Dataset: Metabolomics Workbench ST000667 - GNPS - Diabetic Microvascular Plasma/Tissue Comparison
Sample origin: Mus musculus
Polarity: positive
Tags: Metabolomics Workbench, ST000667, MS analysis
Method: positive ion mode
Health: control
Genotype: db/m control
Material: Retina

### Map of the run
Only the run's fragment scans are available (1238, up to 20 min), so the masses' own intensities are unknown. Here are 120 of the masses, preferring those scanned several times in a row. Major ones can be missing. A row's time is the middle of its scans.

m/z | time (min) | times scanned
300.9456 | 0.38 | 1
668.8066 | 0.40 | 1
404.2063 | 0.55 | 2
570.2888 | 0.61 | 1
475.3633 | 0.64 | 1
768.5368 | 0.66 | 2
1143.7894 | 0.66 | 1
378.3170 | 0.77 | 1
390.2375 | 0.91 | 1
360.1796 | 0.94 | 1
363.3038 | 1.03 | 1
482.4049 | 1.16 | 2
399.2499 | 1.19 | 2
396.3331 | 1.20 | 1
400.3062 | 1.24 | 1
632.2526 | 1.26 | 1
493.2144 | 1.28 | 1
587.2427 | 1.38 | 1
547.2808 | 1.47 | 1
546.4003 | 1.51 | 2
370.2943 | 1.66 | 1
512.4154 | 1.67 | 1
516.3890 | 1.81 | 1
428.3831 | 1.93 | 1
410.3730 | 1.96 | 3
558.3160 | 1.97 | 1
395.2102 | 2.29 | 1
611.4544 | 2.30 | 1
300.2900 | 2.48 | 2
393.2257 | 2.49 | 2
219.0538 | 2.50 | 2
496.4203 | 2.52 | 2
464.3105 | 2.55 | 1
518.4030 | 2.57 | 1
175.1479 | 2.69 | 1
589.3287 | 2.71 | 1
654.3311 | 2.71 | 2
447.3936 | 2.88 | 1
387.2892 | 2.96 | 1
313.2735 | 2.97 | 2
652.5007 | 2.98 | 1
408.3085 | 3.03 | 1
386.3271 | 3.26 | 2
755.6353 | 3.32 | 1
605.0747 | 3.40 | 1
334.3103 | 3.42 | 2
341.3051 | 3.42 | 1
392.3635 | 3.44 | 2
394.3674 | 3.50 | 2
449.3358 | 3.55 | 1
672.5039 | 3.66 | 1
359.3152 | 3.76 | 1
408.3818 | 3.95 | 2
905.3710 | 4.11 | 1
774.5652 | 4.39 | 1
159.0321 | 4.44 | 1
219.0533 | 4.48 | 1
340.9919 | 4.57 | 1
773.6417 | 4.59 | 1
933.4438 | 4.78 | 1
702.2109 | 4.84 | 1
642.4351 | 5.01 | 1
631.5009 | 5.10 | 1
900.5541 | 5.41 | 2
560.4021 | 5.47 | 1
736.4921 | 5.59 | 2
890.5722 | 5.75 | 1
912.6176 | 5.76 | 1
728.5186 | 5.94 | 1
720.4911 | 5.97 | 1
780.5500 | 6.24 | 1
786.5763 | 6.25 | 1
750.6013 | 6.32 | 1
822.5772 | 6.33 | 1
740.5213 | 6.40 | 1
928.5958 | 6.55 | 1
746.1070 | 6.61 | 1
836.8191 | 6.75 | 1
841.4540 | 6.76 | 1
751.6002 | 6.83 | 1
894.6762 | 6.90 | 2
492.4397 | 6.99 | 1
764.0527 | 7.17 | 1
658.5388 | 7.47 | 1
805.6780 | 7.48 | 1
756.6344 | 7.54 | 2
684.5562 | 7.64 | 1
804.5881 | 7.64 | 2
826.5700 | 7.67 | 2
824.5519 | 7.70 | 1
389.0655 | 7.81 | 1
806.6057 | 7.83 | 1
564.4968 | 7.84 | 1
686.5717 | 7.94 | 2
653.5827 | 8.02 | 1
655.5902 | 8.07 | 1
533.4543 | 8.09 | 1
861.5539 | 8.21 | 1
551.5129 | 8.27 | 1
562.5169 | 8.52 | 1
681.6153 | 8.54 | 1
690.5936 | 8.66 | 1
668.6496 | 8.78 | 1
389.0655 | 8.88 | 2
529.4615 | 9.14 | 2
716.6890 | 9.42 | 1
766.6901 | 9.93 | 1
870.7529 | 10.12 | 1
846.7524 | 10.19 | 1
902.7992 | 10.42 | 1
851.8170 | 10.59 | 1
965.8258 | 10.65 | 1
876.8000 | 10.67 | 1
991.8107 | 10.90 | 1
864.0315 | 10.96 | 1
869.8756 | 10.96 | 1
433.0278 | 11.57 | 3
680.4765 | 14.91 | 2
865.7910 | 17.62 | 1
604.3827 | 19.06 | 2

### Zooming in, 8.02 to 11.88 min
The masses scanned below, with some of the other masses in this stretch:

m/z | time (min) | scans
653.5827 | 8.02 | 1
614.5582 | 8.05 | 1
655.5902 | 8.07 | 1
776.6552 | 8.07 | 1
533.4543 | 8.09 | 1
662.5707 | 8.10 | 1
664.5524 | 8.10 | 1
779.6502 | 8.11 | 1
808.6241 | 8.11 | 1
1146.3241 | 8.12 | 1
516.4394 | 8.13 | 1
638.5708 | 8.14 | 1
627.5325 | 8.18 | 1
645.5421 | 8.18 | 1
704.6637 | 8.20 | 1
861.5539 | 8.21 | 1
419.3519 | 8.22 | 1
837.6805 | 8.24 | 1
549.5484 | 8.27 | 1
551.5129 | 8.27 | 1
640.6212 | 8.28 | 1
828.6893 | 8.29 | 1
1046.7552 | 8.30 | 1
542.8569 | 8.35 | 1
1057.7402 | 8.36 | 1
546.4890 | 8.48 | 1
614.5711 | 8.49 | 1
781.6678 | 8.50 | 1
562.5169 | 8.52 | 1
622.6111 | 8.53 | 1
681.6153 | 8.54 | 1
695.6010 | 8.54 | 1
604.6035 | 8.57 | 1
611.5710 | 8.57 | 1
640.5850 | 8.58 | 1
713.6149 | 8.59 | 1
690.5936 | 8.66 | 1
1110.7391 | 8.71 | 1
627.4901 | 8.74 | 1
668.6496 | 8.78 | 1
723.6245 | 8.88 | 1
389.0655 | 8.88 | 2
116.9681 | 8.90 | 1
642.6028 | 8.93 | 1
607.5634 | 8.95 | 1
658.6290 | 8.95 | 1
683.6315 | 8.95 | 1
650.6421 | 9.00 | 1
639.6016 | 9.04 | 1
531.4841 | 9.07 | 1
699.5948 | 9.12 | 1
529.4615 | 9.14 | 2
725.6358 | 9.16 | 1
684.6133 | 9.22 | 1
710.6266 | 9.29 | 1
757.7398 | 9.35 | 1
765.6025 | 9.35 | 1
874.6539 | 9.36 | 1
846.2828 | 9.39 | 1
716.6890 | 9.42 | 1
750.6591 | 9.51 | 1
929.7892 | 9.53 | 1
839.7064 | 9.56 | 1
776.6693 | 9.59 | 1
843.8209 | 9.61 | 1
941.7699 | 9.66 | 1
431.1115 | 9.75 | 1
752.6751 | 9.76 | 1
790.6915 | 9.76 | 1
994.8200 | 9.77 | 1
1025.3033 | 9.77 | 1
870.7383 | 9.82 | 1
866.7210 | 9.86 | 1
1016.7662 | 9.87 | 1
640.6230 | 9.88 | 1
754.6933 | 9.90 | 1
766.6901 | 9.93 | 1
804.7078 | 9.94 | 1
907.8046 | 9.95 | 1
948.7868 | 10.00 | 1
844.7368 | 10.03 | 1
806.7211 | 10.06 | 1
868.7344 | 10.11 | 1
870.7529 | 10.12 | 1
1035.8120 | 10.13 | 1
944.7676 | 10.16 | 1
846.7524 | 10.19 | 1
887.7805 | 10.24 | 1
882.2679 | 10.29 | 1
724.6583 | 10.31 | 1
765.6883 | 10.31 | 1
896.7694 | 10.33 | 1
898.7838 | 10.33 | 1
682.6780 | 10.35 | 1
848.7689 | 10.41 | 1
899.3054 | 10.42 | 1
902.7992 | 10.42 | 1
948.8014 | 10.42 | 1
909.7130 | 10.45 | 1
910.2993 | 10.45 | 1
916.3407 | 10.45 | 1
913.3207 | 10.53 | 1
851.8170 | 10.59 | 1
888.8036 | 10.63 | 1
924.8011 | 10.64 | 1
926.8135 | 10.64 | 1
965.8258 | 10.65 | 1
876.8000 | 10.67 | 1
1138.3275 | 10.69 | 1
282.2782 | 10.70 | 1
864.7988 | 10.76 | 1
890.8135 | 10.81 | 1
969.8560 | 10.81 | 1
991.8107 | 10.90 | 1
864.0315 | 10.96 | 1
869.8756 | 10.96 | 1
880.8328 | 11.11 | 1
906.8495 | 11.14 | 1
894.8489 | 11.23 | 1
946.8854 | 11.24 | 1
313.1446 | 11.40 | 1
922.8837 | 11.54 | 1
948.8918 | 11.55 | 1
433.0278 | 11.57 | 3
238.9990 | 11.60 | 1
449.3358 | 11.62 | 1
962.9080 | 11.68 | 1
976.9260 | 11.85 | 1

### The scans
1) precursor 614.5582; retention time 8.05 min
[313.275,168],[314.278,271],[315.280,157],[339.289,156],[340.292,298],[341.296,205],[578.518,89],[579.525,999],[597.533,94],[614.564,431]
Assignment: Losses from the precursor: H2O + NH3 to 579.525. Formula candidates: C39H72N3O2+, score 0.55. Under C39H72N3O2+: fragments: 597.533 C39H69N2O2+, 579.525 C39H67N2O+, 341.296 C23H37N2+, 315.280 C21H35N2+. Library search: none.

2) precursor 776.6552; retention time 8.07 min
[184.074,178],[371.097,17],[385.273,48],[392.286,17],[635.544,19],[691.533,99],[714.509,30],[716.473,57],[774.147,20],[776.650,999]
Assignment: Level 3: PC O-36:0 | C44H90NO7P | [M+H]+. Sum composition; the individual chains are not resolved.
Peaks: m/z 184.074 C5H15NO4P+ | m/z 776.650 precursor

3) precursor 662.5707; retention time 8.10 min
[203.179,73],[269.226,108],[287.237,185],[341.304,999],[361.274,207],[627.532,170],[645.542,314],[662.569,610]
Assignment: diacylglycerol; DG 18:0_20:4; C41H72O5; [M+NH4]+.
Peaks: m/z 203.179 C15H23+ | m/z 269.226 C20H29+ | m/z 287.237 C20H31O+ | m/z 341.304 C21H41O3+ | m/z 361.274 C23H37O3+ | m/z 662.569 precursor

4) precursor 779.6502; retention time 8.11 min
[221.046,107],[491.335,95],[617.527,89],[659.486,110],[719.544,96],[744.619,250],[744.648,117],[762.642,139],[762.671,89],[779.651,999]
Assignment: Best ion formula, uncertain: C46H87N2O7+. Another ion of the same compound would help confirm this.

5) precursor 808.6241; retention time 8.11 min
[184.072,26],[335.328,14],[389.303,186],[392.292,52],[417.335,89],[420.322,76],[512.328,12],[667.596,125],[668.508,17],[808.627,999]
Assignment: Ion formula C47H87NO7P+; adduct and structure open. Confidence 0.99.
Peaks: m/z 392.292 C20H43NO4P+ | m/z 417.335 C27H45O3+ | m/z 420.322 C22H47NO4P+ | m/z 808.627 precursor

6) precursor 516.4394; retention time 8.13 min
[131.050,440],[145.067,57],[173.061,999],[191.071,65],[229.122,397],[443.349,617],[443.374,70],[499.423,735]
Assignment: Ion formula C33H58NO3+; adduct and structure open. Confidence 0.94.
Peaks: m/z 131.050 C9H7O+ | m/z 173.061 C11H9O2+ | m/z 191.071 C11H11O3+ | m/z 229.122 C15H17O2+

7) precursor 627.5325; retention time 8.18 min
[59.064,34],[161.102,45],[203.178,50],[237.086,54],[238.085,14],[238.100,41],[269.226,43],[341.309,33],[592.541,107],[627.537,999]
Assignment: Best ion formula, uncertain: C41H71O4+. Another ion of the same compound would help confirm this.

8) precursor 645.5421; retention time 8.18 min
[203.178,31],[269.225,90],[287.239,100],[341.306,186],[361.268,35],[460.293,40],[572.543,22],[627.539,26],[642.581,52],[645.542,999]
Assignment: Ion formula C41H73O5+; adduct and structure open. This scan alone may not settle the call.

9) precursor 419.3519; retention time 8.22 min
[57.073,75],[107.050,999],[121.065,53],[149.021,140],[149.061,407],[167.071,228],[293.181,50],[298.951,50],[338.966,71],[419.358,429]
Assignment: Ion formula C27H47O3+; adduct and structure open. This scan alone may not settle the call.

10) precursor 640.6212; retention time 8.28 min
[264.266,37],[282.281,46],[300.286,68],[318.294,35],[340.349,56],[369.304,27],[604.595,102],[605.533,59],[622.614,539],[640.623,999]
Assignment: Losses from the precursor: H2O to 622.614. Formula candidates: C40H82NO4+, score 0.59. The first would be C40H81NO4 as [M+H]+. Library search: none.

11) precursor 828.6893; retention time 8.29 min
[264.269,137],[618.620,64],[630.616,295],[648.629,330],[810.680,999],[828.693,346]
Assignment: Likely formula C48H93NO9 ([M+H]+, ion C48H94NO9+). Confidence 1.00. Class: Sphingolipids.
Peaks: m/z 264.269 C18H34N+ | m/z 618.620 C41H80NO2+ | m/z 648.629 C42H82NO3+ | m/z 810.680 C48H92NO8+ (loss of H2O) | m/z 828.693 precursor

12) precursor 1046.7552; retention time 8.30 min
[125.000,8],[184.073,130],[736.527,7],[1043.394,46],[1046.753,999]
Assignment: Probably PC 56:12, C64H104NO8P, as [M+H]+. Confidence 0.78.
Peaks: m/z 125.000 C2H6O4P+ | m/z 184.073 C5H15NO4P+ | m/z 1046.753 precursor

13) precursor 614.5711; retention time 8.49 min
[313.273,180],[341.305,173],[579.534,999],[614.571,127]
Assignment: Best ion formula, uncertain: C37H76NO5+.
Peaks: m/z 313.273 C19H37O3+ | m/z 341.305 C21H41O3+ | m/z 579.534 C37H71O4+ (loss of H2O + NH3) | m/z 614.571 precursor

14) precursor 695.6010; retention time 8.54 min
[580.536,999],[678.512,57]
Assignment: Likely inorganic or metal-containing ion. Confidence 0.65.

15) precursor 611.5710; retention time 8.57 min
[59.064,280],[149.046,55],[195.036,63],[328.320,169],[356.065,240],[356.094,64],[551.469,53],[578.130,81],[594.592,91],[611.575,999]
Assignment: Best ion formula, uncertain: C40H76NaO2+. Another ion of the same compound would help confirm this.

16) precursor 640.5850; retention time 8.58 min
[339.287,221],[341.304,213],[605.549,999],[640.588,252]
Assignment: Likely formula C39H74O5 ([M+NH4]+, ion C39H78NO5+). Confidence 0.99.
Peaks: m/z 341.304 C21H41O3+ | m/z 605.549 C39H73O4+ (loss of H2O + NH3) | m/z 640.588 precursor

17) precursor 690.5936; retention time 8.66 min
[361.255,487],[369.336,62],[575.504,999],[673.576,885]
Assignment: Likely inorganic or metal-containing ion. Confidence 0.65.

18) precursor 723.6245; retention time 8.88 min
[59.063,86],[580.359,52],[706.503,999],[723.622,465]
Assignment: Best ion formula, uncertain: C43H83N2O6+. Another ion of the same compound would help confirm this. Some main peaks are unassigned, so the spectrum may be mixed.

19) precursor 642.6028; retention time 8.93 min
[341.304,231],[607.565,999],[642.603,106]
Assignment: diacylglycerol; DG 18:0_18:0; C39H76O5; [M+NH4]+.
Peaks: m/z 341.304 C21H41O3+ | m/z 607.565 C39H75O4+ (loss of H2O + NH3) | m/z 642.603 precursor

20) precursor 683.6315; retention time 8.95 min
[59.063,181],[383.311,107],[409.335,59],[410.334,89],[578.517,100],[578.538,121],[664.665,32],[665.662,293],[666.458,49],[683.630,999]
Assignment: Best ion formula, uncertain: C41H83N2O5+. Another ion of the same compound would help confirm this.

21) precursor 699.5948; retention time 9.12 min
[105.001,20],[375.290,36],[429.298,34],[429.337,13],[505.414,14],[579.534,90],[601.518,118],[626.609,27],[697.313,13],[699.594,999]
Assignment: Likely inorganic or metal-containing ion. Confidence 0.80.

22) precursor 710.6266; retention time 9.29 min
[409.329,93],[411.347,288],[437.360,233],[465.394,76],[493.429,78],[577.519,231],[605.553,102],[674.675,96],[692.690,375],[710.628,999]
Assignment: Best ion formula, uncertain: C43H84NO6+. This scan alone may not settle the call.

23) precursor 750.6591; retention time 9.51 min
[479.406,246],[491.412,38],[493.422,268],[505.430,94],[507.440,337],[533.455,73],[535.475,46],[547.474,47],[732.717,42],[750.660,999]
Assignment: [M+NH4]+ of TG 43:2, C46H84O6 (rule-based lipid annotation). Only the total of carbons and double bonds is known.
Peaks: m/z 491.412 C31H55O4+ | m/z 507.440 C32H59O4+ | m/z 533.455 C34H61O4+ | m/z 535.475 C34H63O4+ | m/z 547.474 C35H63O4+ | m/z 750.660 precursor

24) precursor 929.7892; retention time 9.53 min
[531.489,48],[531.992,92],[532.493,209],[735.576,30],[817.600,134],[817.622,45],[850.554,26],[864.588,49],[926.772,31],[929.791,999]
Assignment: Best ion formula, uncertain: C57H105N2O7+. Another ion of the same compound would help confirm this.

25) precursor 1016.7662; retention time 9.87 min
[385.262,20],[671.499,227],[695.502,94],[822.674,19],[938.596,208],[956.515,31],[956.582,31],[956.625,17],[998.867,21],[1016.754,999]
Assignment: Ion formula C67H102NO6+; adduct and structure open. This scan alone may not settle the call.

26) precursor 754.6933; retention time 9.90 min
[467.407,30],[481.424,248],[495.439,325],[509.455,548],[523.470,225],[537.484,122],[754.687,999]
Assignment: [M+NH4]+ of TG 43:0, C46H88O6 (rule-based lipid annotation). Sum composition; the individual chains are not resolved.
Peaks: m/z 481.424 C30H57O4+ | m/z 509.455 C32H61O4+ | m/z 523.470 C33H63O4+ | m/z 754.687 precursor

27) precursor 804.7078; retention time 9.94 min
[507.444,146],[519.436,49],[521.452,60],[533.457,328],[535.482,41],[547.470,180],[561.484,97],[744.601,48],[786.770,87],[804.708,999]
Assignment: Lipid: TG 47:3 (C50H90O6, [M+NH4]+).
Peaks: m/z 533.457 C34H61O4+ | m/z 804.708 precursor

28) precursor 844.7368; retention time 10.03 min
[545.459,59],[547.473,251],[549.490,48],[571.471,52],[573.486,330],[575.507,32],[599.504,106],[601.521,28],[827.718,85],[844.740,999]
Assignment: Lipid: TG 50:4 (C53H94O6, [M+NH4]+). Sum composition; the individual chains are not resolved.
Peaks: m/z 545.459 C35H61O4+ | m/z 547.473 C35H63O4+ | m/z 549.490 C35H65O4+ | m/z 571.471 C37H63O4+ | m/z 573.486 C37H65O4+ | m/z 575.507 C37H67O4+ | m/z 599.504 C39H67O4+ | m/z 601.521 C39H69O4+ | m/z 844.740 precursor

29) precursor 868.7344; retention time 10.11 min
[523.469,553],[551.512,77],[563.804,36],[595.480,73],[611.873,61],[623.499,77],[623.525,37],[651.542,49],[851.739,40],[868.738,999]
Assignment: Ion formula C53H99NNaO6+; adduct and structure open. Another ion of the same compound would help confirm this. Confidence 0.98.
Peaks: m/z 523.469 C31H64NaO4+ | m/z 623.499 C39H68NaO4+ | m/z 868.738 precursor

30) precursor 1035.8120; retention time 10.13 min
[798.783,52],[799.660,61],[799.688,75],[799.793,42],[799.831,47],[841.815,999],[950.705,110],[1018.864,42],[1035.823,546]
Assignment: Best ion formula, uncertain: C67H107N2O6+. Another ion of the same compound would help confirm this.

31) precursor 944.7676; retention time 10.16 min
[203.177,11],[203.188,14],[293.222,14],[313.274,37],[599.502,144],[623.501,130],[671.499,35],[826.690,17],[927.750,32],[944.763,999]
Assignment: Ion formula C59H103NNaO6+; adduct and structure open. Another ion of the same compound would help confirm this. Confidence 0.98.
Peaks: m/z 313.274 C19H37O3+ | m/z 671.499 C43H68NaO4+ | m/z 944.763 precursor

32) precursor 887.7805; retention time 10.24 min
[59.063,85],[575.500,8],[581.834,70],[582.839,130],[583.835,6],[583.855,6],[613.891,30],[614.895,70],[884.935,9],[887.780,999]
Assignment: Ion formula C55H103N2O6+; adduct and structure open. Another ion of the same compound would help confirm this.

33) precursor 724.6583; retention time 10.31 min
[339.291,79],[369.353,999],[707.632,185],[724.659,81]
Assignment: Best ion formula, uncertain: C48H86NO3+. Confidence 0.76.
Peaks: m/z 339.291 C21H39O3+ | m/z 369.353 C27H45+ | m/z 707.632 C48H83O3+ (loss of NH3) | m/z 724.659 precursor

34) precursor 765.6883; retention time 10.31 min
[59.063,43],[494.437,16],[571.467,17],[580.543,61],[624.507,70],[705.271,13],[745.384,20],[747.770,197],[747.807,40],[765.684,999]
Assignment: Best ion formula, uncertain: C50H89N2O3+. Another ion of the same compound would help confirm this.

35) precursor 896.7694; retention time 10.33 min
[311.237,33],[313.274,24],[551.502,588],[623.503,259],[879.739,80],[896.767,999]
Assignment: Level 3: TG 54:6 | C57H98O6 | [M+NH4]+. Sum composition; the individual chains are not resolved.
Peaks: m/z 311.237 C22H31O+ | m/z 313.274 C19H37O3+ | m/z 551.502 C35H67O4+ | m/z 623.503 C41H67O4+ | m/z 896.767 precursor

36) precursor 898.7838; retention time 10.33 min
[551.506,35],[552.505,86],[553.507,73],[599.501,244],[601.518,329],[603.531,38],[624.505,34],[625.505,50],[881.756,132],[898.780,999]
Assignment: Formula only (level 4): ion C57H104NO6+; adduct uncertain.
Peaks: m/z 551.506 C35H67O4+ | m/z 601.518 C39H69O4+ | m/z 625.505 C40H67NO4+• | m/z 898.780 precursor

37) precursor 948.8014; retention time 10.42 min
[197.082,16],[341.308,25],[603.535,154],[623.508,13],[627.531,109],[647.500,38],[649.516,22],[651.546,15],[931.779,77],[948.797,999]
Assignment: triacylglycerol; TG 58:8; C61H102O6; [M+NH4]+.
Peaks: m/z 197.082 C10H13O4+ | m/z 341.308 C24H39N+• | m/z 603.535 C39H71O4+ | m/z 651.546 C39H73NO6+• | m/z 931.779 C61H103O6+ (loss of NH3) | m/z 948.797 precursor

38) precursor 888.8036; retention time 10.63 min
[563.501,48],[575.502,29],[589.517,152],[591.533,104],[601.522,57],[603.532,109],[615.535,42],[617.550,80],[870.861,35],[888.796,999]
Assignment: triacylglycerol; TG 53:3; C56H102O6; [M+NH4]+. Sum composition; the individual chains are not resolved.
Peaks: m/z 563.501 C36H67O4+ | m/z 575.502 C37H67O4+ | m/z 591.533 C38H71O4+ | m/z 601.522 C39H69O4+ | m/z 615.535 C40H71O4+ | m/z 617.550 C40H73O4+ | m/z 888.796 precursor

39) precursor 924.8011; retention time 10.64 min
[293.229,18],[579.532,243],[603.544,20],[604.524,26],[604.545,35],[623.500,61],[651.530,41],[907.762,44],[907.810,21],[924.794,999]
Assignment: Level 3: TG 56:6 | C59H102O6 | [M+NH4]+. Sum composition; the individual chains are not resolved.
Peaks: m/z 604.524 C42H68O2+• | m/z 604.545 C42H70NO+ | m/z 924.794 precursor

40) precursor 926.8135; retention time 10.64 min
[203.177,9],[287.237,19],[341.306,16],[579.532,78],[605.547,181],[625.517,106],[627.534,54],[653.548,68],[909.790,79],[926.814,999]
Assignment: Level 3: TG 56:5 | C59H104O6 | [M+NH4]+.
Peaks: m/z 287.237 C20H31O+ | m/z 341.306 C21H41O3+ | m/z 625.517 C41H69O4+ | m/z 627.534 C41H71O4+ | m/z 909.790 C59H105O6+ (loss of NH3) | m/z 926.814 precursor

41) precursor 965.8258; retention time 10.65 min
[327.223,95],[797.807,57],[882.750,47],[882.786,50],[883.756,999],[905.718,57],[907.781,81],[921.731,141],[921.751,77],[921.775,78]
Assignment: Ion formula C61H109N2O6+; adduct and structure open. Another ion of the same compound would help confirm this. Confidence 0.96.
Peaks: m/z 883.756 C60H99O4+ | m/z 907.781 C59H103O6+ (loss of C2H6N2)

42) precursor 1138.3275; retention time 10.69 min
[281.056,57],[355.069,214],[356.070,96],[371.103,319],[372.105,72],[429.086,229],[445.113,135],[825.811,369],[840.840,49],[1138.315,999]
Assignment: Likely siloxane background ion. This scan alone may not settle the call. Confidence 0.93.

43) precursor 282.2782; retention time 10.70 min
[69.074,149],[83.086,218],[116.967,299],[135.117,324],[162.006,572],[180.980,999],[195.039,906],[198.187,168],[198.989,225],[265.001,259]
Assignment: Small ions: 83.086 C6H11+. No confident formula. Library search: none.

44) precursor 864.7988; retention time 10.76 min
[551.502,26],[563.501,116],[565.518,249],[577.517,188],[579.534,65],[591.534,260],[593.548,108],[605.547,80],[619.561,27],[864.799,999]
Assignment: Lipid: TG 51:1 (C54H102O6, [M+NH4]+).
Peaks: m/z 551.502 C35H67O4+ | m/z 563.501 C36H67O4+ | m/z 565.518 C36H69O4+ | m/z 577.517 C37H69O4+ | m/z 579.534 C37H71O4+ | m/z 591.534 C38H71O4+ | m/z 593.548 C38H73O4+ | m/z 864.799 precursor

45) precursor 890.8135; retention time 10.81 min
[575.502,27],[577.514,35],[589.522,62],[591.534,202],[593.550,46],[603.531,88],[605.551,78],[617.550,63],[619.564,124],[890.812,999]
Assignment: Lipid: TG 53:2 (C56H104O6, [M+NH4]+). Sum composition; the individual chains are not resolved.
Peaks: m/z 575.502 C37H67O4+ | m/z 589.522 C38H69O4+ | m/z 591.534 C38H71O4+ | m/z 593.550 C38H73O4+ | m/z 605.551 C39H73O4+ | m/z 617.550 C40H73O4+ | m/z 619.564 C40H75O4+ | m/z 890.812 precursor

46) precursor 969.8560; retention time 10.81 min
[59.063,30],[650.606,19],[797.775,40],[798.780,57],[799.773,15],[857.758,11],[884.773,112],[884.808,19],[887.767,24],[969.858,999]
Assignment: Best ion formula, uncertain: C61H113N2O6+. Another ion of the same compound would help confirm this. Confidence 0.75.
Peaks: m/z 650.606 C41H80NO4+ | m/z 799.773 C50H103O6+ | m/z 857.758 C55H101O6+ | m/z 884.773 C56H102NO6+ (loss of C5H11N) | m/z 884.808 C57H106NO5+ (loss of C4H7NO) | m/z 969.858 precursor

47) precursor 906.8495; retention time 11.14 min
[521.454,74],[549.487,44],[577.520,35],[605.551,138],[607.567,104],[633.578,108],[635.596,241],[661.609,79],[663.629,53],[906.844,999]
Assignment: Level 3: TG 54:1 | C57H108O6 | [M+NH4]+. Only the total of carbons and double bonds is known.
Peaks: m/z 521.454 C33H61O4+ | m/z 549.487 C35H65O4+ | m/z 577.520 C37H69O4+ | m/z 605.551 C39H73O4+ | m/z 607.567 C39H75O4+ | m/z 635.596 C41H79O4+ | m/z 663.629 C43H83O4+ | m/z 906.844 precursor

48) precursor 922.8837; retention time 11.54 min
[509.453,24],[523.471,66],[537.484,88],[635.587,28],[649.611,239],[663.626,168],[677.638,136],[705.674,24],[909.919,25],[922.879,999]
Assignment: triacylglycerol; TG 55:0; C58H112O6; [M+NH4]+. Only the total of carbons and double bonds is known.
Peaks: m/z 523.471 C33H63O4+ | m/z 649.611 C42H81O4+ | m/z 663.626 C43H83O4+ | m/z 705.674 C46H89O4+ | m/z 922.879 precursor

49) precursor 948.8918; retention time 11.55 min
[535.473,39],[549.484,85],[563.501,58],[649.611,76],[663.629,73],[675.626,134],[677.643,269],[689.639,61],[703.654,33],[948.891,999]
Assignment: [M+NH4]+ of TG 57:1, C60H114O6 (rule-based lipid annotation).
Peaks: m/z 535.473 C34H63O4+ | m/z 649.611 C42H81O4+ | m/z 663.629 C43H83O4+ | m/z 677.643 C44H85O4+ | m/z 948.891 precursor

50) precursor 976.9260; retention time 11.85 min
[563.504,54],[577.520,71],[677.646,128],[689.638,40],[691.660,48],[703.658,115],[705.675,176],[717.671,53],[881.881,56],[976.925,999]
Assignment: Ion formula C62H122NO6+; adduct and structure open. Confidence 1.00. Class: Glycerolipids.
Peaks: m/z 563.504 C36H67O4+ | m/z 577.520 C37H69O4+ | m/z 677.646 C44H85O4+ | m/z 691.660 C45H87O4+ | m/z 703.658 C46H87O4+ | m/z 705.675 C46H89O4+ | m/z 976.925 precursor

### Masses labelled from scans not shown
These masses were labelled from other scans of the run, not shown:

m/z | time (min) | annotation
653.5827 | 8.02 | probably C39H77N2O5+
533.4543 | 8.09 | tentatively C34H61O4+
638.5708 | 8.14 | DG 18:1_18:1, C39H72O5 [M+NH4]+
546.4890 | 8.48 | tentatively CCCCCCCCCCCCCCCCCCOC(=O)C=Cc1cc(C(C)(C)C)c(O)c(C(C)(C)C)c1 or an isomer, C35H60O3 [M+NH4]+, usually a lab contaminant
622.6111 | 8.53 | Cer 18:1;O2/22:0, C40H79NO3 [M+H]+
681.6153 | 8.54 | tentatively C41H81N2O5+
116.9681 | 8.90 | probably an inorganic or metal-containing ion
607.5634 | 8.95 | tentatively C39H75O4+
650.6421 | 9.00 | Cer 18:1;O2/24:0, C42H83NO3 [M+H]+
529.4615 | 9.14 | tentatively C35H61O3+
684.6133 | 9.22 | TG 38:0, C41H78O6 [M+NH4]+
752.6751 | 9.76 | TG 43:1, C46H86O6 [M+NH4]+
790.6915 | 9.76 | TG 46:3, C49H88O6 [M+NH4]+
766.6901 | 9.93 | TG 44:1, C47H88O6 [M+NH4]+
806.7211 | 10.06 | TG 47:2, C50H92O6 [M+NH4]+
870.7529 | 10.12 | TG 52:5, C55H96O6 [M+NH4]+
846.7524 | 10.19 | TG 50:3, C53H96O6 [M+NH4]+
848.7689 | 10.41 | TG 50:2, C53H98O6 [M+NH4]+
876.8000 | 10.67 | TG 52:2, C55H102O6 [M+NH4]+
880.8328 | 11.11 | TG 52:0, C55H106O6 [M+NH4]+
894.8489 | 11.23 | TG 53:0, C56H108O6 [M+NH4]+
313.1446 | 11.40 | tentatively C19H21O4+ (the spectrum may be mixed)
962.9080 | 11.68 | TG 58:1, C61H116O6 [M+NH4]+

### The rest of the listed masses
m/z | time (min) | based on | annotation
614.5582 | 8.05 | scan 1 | not assigned
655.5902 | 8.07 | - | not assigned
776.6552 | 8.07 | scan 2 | PC O-36:0, C44H90NO7P [M+H]+
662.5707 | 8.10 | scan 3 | DG 18:0_20:4, C41H72O5 [M+NH4]+
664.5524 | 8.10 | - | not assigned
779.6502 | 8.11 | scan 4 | tentatively C46H87N2O7+
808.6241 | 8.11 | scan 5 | C47H87NO7P+
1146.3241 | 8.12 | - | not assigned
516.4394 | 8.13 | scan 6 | C33H58NO3+
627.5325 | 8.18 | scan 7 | tentatively C41H71O4+
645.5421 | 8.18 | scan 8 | probably C41H73O5+
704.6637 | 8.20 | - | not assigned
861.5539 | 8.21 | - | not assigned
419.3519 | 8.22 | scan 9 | probably C27H47O3+
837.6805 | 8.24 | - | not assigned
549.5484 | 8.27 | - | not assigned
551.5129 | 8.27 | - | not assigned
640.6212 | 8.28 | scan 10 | not assigned
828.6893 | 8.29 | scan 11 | probably C48H93NO9 [M+H]+
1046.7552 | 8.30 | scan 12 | likely PC 56:12, C64H104NO8P [M+H]+
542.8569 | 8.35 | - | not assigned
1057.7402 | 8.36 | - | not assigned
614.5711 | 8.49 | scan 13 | tentatively C37H76NO5+
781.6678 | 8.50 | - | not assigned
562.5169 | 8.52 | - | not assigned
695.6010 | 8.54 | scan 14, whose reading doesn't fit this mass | not assigned
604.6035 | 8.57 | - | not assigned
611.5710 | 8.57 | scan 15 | tentatively C40H76NaO2+
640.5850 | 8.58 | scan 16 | probably C39H74O5 [M+NH4]+
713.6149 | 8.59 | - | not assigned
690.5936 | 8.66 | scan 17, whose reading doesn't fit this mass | not assigned
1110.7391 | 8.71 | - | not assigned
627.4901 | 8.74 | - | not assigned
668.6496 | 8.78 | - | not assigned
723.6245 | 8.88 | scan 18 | tentatively C43H83N2O6+ (the spectrum may be mixed)
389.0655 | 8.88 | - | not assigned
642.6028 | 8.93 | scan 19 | DG 18:0_18:0, C39H76O5 [M+NH4]+
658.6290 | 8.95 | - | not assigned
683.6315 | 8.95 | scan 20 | tentatively C41H83N2O5+
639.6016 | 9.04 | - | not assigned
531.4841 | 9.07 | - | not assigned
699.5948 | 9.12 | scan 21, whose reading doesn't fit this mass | not assigned
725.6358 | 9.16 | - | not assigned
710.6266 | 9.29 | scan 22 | tentatively C43H84NO6+
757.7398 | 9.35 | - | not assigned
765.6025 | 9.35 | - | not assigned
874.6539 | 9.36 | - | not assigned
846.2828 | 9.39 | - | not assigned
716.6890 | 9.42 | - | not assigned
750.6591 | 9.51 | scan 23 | TG 43:2, C46H84O6 [M+NH4]+
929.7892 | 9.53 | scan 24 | tentatively C57H105N2O7+
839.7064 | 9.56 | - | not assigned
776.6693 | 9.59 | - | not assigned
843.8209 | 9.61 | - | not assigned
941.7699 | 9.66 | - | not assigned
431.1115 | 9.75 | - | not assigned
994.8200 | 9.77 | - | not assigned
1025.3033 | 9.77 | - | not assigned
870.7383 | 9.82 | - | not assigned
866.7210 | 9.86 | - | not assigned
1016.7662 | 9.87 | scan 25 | probably C67H102NO6+
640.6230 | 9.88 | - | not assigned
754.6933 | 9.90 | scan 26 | TG 43:0, C46H88O6 [M+NH4]+
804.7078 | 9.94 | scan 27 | TG 47:3, C50H90O6 [M+NH4]+
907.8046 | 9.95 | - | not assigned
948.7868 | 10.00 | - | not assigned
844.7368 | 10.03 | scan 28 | TG 50:4, C53H94O6 [M+NH4]+
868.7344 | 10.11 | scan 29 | probably C53H99NNaO6+
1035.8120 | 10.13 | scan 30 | tentatively C67H107N2O6+
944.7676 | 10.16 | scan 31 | probably C59H103NNaO6+
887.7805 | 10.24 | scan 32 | probably C55H103N2O6+
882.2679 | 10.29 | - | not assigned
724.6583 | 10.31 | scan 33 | tentatively C48H86NO3+
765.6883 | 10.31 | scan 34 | tentatively C50H89N2O3+
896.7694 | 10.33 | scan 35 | TG 54:6, C57H98O6 [M+NH4]+
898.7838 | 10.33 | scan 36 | C57H104NO6+
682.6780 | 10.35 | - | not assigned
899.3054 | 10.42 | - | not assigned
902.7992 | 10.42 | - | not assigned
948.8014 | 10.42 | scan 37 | TG 58:8, C61H102O6 [M+NH4]+
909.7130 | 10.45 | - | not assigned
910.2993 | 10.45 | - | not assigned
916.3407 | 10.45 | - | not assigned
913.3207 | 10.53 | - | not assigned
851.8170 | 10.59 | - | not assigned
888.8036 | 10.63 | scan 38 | TG 53:3, C56H102O6 [M+NH4]+
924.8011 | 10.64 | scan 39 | TG 56:6, C59H102O6 [M+NH4]+
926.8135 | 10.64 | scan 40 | TG 56:5, C59H104O6 [M+NH4]+
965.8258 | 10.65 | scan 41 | probably C61H109N2O6+
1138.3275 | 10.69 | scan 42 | probably a siloxane background ion
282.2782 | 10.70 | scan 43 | not assigned
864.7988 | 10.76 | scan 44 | TG 51:1, C54H102O6 [M+NH4]+
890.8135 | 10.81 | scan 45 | TG 53:2, C56H104O6 [M+NH4]+
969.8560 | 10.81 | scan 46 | tentatively C61H113N2O6+
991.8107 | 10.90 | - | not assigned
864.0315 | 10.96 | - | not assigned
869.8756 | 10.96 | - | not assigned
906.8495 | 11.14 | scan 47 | TG 54:1, C57H108O6 [M+NH4]+
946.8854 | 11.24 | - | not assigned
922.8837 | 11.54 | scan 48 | TG 55:0, C58H112O6 [M+NH4]+
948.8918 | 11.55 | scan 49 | TG 57:1, C60H114O6 [M+NH4]+
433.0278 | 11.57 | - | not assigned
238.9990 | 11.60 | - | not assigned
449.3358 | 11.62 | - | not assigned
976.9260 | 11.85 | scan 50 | C62H122NO6+